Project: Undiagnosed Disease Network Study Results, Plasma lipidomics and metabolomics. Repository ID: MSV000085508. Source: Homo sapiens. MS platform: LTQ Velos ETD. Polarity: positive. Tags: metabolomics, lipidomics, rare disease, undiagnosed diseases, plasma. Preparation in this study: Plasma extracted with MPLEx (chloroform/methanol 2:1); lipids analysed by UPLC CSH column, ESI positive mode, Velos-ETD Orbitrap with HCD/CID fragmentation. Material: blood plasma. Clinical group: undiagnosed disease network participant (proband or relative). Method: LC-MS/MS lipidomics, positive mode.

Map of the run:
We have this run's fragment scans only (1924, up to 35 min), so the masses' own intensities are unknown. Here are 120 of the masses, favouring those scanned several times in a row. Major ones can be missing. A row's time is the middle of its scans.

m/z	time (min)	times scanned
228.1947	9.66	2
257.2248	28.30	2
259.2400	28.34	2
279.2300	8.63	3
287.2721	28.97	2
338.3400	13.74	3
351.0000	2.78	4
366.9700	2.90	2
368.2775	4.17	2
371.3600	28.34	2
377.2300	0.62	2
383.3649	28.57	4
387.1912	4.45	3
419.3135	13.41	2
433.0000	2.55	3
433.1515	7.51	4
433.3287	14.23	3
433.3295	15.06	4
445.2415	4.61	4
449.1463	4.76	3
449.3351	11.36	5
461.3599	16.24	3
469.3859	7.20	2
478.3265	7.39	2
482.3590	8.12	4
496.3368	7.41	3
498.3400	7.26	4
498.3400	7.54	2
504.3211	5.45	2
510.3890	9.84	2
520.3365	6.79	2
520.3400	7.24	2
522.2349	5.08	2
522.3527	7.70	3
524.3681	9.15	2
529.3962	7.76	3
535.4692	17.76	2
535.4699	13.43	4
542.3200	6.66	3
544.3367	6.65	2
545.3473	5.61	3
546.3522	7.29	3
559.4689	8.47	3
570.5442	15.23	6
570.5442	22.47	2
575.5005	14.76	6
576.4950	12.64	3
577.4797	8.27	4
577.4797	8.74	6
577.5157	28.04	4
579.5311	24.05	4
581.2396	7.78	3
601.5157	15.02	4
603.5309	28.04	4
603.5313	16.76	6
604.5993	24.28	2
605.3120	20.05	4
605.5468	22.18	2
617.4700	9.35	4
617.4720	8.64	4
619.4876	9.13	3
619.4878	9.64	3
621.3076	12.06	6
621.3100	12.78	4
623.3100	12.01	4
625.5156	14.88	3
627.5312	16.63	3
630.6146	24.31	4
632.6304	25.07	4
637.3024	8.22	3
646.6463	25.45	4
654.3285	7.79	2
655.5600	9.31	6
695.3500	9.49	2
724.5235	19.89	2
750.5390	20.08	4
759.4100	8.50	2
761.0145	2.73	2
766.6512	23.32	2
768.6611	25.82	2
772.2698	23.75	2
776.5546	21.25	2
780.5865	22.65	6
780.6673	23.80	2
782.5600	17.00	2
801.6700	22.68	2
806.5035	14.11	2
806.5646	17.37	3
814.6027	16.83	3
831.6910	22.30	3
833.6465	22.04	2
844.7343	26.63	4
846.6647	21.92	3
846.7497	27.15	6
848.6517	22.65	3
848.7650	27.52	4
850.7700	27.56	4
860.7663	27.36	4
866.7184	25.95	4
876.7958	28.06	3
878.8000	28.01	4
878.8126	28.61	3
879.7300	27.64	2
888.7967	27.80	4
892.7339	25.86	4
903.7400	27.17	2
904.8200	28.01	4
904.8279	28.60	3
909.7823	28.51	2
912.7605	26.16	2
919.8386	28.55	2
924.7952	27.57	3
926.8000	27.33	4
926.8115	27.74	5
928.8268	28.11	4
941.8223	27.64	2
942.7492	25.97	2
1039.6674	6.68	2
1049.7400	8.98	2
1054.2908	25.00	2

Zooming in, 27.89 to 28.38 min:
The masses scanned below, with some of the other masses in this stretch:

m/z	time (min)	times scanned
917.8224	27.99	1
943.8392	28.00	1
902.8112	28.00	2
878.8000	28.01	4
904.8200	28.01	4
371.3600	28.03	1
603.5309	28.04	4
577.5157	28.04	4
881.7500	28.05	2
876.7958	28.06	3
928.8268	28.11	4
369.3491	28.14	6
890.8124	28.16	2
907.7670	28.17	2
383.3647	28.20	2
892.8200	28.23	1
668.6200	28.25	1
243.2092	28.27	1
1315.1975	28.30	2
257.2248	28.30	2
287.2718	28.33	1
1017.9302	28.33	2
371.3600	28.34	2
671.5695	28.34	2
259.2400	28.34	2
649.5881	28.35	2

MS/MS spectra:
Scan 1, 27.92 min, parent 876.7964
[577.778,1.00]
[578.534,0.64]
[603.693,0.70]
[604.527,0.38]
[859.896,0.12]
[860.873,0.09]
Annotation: Best ion formula, uncertain: C55H106NO6+.

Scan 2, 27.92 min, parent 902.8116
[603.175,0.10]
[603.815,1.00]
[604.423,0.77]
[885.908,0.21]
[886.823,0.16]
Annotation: Composition C57H108NO6+; not identified further.

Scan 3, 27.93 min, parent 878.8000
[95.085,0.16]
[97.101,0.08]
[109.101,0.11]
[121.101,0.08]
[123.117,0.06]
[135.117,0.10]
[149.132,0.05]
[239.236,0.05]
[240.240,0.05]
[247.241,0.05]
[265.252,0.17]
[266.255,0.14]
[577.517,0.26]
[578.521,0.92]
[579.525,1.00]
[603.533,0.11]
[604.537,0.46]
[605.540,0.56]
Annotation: Best ion formula, uncertain: C55H106NO6+. What was isolated is the M+2 isotope of that ion.

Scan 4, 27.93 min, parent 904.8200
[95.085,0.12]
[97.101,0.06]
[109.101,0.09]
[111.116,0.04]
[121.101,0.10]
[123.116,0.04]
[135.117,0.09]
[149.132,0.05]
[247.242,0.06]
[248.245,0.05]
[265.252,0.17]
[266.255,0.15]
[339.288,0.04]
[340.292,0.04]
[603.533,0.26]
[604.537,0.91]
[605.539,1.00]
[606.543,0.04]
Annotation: Composition C57H108NO6+; not identified further. What was isolated is the M+2 isotope of that ion.

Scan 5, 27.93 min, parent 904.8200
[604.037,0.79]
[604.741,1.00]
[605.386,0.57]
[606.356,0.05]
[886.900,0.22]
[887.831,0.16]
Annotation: Best ion formula, uncertain: C57H108NO6+. What was isolated is the M+2 isotope of that ion.

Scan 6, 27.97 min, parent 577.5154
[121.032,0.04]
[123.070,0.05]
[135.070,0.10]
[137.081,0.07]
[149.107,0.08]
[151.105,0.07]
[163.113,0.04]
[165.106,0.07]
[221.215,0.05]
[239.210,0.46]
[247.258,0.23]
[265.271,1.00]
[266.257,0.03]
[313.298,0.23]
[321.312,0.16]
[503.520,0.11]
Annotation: Composition C37H69O4+; not identified further. This scan alone may not settle the call.

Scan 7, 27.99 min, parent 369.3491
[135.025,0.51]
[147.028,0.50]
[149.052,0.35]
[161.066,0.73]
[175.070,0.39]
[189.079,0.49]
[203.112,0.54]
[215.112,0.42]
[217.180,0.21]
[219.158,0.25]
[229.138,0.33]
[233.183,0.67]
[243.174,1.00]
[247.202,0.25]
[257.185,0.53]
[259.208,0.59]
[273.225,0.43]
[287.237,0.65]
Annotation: Composition C27H45+; not identified further. This scan alone may not settle the call. Much of the strong signal is not assigned to this ion.

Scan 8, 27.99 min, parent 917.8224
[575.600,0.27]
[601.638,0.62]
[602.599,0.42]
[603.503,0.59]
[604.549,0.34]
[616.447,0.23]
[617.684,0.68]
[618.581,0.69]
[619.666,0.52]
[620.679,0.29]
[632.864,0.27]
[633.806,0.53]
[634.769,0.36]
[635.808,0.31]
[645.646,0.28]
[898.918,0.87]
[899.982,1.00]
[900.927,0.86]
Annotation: Best ion formula, uncertain: C57H109N2O6+. This scan alone may not settle the call.

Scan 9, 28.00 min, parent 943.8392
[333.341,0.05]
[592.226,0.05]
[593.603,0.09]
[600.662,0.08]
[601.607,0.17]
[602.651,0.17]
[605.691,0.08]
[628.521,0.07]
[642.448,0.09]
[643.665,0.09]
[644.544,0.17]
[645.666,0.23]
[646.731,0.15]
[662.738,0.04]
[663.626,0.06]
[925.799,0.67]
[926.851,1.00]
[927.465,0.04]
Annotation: Best ion formula, uncertain: C59H111N2O6+. Another ion of the same compound would help confirm this.

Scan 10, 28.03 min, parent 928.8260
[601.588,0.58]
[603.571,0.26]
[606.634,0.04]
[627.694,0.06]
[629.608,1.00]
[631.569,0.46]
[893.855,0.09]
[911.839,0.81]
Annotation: Best ion formula, uncertain: C59H110NO6+.
Fragment ions:
m/z 601.588 C41H77O2+
m/z 603.571 C40H75O3+
m/z 629.608 C39H81O5+

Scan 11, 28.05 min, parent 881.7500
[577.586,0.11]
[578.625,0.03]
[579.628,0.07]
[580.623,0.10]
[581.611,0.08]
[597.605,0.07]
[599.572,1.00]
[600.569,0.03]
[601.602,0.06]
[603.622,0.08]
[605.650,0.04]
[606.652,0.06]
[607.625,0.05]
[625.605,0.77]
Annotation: C55H102NaO6+; most likely C55H102O6 as [M+Na]+. No structure assigned. Class: Glycerolipids. This scan alone may not settle the call.

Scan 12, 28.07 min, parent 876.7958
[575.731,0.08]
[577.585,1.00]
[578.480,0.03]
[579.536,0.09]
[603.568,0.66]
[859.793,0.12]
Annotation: Appears at about the same time as scan 11, and the two masses fit one molecule, C55H102O6, as [M+Na]+ there and [M+NH4]+ here. So this ion is probably C55H106NO6+.

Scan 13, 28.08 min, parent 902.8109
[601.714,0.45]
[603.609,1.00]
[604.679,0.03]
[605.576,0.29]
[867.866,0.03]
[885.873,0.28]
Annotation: Best ion formula, uncertain: C57H108NO6+. This scan alone may not settle the call.

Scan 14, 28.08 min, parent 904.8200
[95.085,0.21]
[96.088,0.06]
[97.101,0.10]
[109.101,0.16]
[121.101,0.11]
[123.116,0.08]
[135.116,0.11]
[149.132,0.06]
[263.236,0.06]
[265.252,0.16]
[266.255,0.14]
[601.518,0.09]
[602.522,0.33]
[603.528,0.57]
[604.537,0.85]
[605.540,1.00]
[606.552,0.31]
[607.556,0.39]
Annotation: Composition C57H108NO6+; not identified further. What was isolated is the M+2 isotope of that ion.

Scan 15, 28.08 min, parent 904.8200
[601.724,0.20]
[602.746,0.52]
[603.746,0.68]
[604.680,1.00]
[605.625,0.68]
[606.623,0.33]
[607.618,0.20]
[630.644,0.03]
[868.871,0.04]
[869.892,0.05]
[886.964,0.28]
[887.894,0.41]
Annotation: Best ion formula, uncertain: C57H108NO6+. What was isolated is the M+2 isotope of that ion.

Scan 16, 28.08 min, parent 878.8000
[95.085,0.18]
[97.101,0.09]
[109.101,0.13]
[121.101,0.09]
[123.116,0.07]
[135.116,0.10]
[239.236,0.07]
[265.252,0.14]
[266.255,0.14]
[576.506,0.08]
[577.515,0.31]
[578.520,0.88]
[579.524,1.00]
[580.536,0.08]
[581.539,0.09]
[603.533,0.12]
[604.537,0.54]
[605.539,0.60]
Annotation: Best ion formula, uncertain: C55H106NO6+. What was isolated is the M+2 isotope of that ion.

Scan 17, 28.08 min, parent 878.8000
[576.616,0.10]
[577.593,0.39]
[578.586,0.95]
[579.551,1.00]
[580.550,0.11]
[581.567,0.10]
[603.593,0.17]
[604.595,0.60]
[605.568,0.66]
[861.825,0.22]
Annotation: Best ion formula, uncertain: C55H106NO6+. What was isolated is the M+2 isotope of that ion.

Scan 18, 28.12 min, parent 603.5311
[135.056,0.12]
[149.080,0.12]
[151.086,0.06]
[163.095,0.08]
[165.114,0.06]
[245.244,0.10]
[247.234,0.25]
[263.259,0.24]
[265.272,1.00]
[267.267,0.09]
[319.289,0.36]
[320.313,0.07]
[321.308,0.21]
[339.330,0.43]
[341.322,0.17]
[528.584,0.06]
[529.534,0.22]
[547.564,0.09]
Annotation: Best ion formula, uncertain: C39H71O4+.

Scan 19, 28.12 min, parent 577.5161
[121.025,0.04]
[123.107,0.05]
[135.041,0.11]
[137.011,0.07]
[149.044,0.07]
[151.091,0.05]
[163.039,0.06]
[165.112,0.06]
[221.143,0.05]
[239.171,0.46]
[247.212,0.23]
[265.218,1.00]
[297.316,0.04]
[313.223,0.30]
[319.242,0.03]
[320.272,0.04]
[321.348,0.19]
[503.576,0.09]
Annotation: Best ion formula, uncertain: C37H69O4+. This scan alone may not settle the call.

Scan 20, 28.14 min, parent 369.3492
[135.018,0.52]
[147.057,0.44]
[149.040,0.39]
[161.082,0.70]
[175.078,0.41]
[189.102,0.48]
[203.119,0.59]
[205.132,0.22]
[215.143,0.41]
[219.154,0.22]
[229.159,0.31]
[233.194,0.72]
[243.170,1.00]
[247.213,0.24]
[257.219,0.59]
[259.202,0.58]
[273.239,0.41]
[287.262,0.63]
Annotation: Composition C27H45+; not identified further. This scan alone may not settle the call. Much of the strong signal is not assigned to this ion.

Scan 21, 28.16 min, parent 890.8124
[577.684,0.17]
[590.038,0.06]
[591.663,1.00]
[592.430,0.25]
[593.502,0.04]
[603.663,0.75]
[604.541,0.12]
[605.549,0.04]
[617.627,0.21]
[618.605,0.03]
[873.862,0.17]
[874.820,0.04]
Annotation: Best ion formula, uncertain: C56H108NO6+.

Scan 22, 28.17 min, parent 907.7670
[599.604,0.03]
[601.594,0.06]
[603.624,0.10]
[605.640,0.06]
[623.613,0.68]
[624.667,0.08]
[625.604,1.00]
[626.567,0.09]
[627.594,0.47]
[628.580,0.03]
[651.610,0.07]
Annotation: Composition C57H104NaO6+; not identified further. This scan alone may not settle the call.

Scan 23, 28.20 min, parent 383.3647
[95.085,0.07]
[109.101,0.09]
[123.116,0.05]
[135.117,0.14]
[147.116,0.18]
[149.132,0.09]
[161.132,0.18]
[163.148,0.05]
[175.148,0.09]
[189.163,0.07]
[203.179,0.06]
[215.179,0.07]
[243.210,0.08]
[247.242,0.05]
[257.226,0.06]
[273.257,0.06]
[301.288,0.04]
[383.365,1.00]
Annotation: Composition C28H47+; not identified further. Class: Steroids and steroid derivatives.
Fragment ions:
m/z 95.085 C7H11+
m/z 109.101 C8H13+
m/z 123.116 C9H15+
m/z 135.117 C10H15+
m/z 147.116 C11H15+
m/z 149.132 C11H17+
m/z 161.132 C12H17+
m/z 163.148 C12H19+
m/z 175.148 C13H19+
m/z 189.163 C14H21+
m/z 203.179 C15H23+
m/z 215.179 C16H23+
m/z 243.210 C18H27+
m/z 247.242 C18H31+
m/z 257.226 C19H29+
m/z 273.257 C20H33+
m/z 301.288 C22H37+ (C6H10 lost)
m/z 383.365 C28H47+ (precursor)

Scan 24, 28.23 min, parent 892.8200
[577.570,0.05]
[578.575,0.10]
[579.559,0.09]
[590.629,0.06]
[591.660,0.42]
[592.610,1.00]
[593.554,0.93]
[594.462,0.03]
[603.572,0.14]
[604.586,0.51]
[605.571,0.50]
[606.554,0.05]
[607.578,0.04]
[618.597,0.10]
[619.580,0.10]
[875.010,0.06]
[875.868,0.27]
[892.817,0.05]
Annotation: Best ion formula, uncertain: C56H108NO6+. What was isolated is the M+2 isotope of that ion.

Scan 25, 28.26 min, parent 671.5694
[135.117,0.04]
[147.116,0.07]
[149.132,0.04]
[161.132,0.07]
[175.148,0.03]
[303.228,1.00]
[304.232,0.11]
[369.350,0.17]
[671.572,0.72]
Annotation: Tentatively the lipid CE 18:2 (C45H76O2, [M+Na]+).
Fragment ions:
m/z 147.116 C11H15+
m/z 161.132 C12H17+
m/z 303.228 C18H32NaO2+
m/z 369.350 C27H45+
m/z 671.572 C45H76NaO2+ (precursor)

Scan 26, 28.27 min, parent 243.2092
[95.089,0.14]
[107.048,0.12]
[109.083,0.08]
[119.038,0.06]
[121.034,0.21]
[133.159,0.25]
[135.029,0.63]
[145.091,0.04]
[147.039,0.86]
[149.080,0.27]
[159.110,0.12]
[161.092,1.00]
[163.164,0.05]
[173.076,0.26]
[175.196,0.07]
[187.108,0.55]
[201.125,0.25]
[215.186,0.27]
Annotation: Composition C18H27+; not identified further. This scan alone may not settle the call. Much of the strong signal is not assigned to this ion.

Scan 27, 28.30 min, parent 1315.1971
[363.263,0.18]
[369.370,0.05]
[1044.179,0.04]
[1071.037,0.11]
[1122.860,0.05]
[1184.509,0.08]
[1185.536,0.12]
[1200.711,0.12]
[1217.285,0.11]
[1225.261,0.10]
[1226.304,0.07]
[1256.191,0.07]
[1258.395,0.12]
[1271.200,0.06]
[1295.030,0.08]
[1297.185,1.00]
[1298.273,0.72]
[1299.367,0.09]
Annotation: Composition C90H156NO4+; not identified further. Another ion of the same compound would help confirm this.

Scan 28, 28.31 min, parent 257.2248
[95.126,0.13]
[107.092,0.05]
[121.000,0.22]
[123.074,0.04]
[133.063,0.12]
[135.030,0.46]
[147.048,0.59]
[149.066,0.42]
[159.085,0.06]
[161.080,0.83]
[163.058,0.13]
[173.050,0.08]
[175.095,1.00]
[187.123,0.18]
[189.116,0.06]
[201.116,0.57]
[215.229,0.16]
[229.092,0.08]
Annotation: Composition C19H29+; not identified further. This scan alone may not settle the call. Much of the strong signal is not assigned to this ion.

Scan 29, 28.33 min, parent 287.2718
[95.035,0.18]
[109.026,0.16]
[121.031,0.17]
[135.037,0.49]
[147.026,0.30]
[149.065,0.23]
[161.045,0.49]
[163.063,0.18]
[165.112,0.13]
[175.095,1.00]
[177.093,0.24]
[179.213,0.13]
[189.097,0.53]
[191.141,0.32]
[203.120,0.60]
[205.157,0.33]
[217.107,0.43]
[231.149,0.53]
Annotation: Composition C21H35+; not identified further. This scan alone may not settle the call. Much of the strong signal is not assigned to this ion.

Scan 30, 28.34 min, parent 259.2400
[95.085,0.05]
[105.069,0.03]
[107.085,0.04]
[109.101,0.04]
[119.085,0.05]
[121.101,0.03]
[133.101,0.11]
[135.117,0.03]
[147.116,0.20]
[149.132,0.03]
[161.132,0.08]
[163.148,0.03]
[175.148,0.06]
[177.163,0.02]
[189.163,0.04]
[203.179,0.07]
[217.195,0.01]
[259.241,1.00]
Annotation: Composition C19H31+; not identified further.
Fragment ions:
m/z 95.085 C7H11+
m/z 105.069 C8H9+
m/z 107.085 C8H11+
m/z 109.101 C8H13+
m/z 119.085 C9H11+
m/z 121.101 C9H13+
m/z 133.101 C10H13+
m/z 135.117 C10H15+
m/z 147.116 C11H15+
m/z 149.132 C11H17+
m/z 161.132 C12H17+ (C7H14 lost)
m/z 163.148 C12H19+ (C7H12 lost)
m/z 175.148 C13H19+ (C6H12 lost)
m/z 177.163 C13H21+ (C6H10 lost)
m/z 189.163 C14H21+ (C5H10 lost)
m/z 203.179 C15H23+ (C4H8 lost)
m/z 217.195 C16H25+ (C3H6 lost)
m/z 259.241 C19H31+ (precursor)

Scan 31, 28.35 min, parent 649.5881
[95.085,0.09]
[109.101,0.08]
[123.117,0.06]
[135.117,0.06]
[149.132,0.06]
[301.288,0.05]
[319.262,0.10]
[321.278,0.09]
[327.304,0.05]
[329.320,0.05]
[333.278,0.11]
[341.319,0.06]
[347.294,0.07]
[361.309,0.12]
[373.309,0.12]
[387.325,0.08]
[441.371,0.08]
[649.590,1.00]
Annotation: Appears at about the same time as scan 25, and the two masses fit one molecule, C45H76O2, as [M+Na]+ there and [M+H]+ here. So this ion is probably C45H77O2+.
Fragment ions:
m/z 95.085 C7H11+
m/z 109.101 C8H13+
m/z 123.117 C9H15+
m/z 135.117 C10H15+
m/z 149.132 C11H17+
m/z 301.288 C22H37+
m/z 319.262 C21H35O2+
m/z 321.278 C21H37O2+
m/z 327.304 C24H39+
m/z 329.320 C24H41+
m/z 333.278 C22H37O2+
m/z 341.319 C25H41+
m/z 347.294 C23H39O2+
m/z 361.309 C24H41O2+
m/z 373.309 C25H41O2+
m/z 387.325 C26H43O2+
m/z 441.371 C30H49O2+
m/z 649.590 C45H77O2+ (precursor)

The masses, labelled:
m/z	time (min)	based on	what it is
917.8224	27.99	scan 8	tentatively C57H109N2O6+
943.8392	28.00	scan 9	tentatively C59H111N2O6+
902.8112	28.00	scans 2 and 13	probably C57H108NO6+
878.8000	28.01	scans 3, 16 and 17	perhaps an isotope peak of C55H106NO6+
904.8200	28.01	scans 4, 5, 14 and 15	perhaps an isotope peak of C57H108NO6+
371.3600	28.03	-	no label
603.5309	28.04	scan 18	tentatively C39H71O4+
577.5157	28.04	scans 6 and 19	probably C37H69O4+
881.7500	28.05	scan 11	probably C55H102O6 [M+Na]+
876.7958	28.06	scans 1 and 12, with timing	probably [M+NH4]+ of the molecule that gives 881.7500 (C55H102O6)
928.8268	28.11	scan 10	tentatively C59H110NO6+
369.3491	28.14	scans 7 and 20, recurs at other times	probably C27H45+ (the spectrum may be mixed) (perhaps background, or a peak's tail)
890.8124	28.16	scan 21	tentatively C56H108NO6+
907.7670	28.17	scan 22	probably C57H104NaO6+
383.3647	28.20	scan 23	C28H47+
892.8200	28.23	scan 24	perhaps an isotope peak of C56H108NO6+
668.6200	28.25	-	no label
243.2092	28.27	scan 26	probably C18H27+ (the spectrum may be mixed)
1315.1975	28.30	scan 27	probably C90H156NO4+
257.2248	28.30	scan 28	probably C19H29+ (the spectrum may be mixed)
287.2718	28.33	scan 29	probably C21H35+ (the spectrum may be mixed)
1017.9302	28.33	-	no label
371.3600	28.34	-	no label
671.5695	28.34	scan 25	tentatively CE 18:2, C45H76O2 [M+Na]+
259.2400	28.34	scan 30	C19H31+
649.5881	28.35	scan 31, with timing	probably [M+H]+ of the molecule that gives 671.5695 (tentatively CE 18:2)

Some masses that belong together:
- At 28.05 min, 2 masses probably come from one molecule, C55H102O6: 881.7500 [M+Na]+ and 876.7958 [M+NH4]+.
- At 28.34 min, 2 masses probably come from one molecule, tentatively CE 18:2 (C45H76O2): 671.5695 [M+Na]+ and 649.5881 [M+H]+.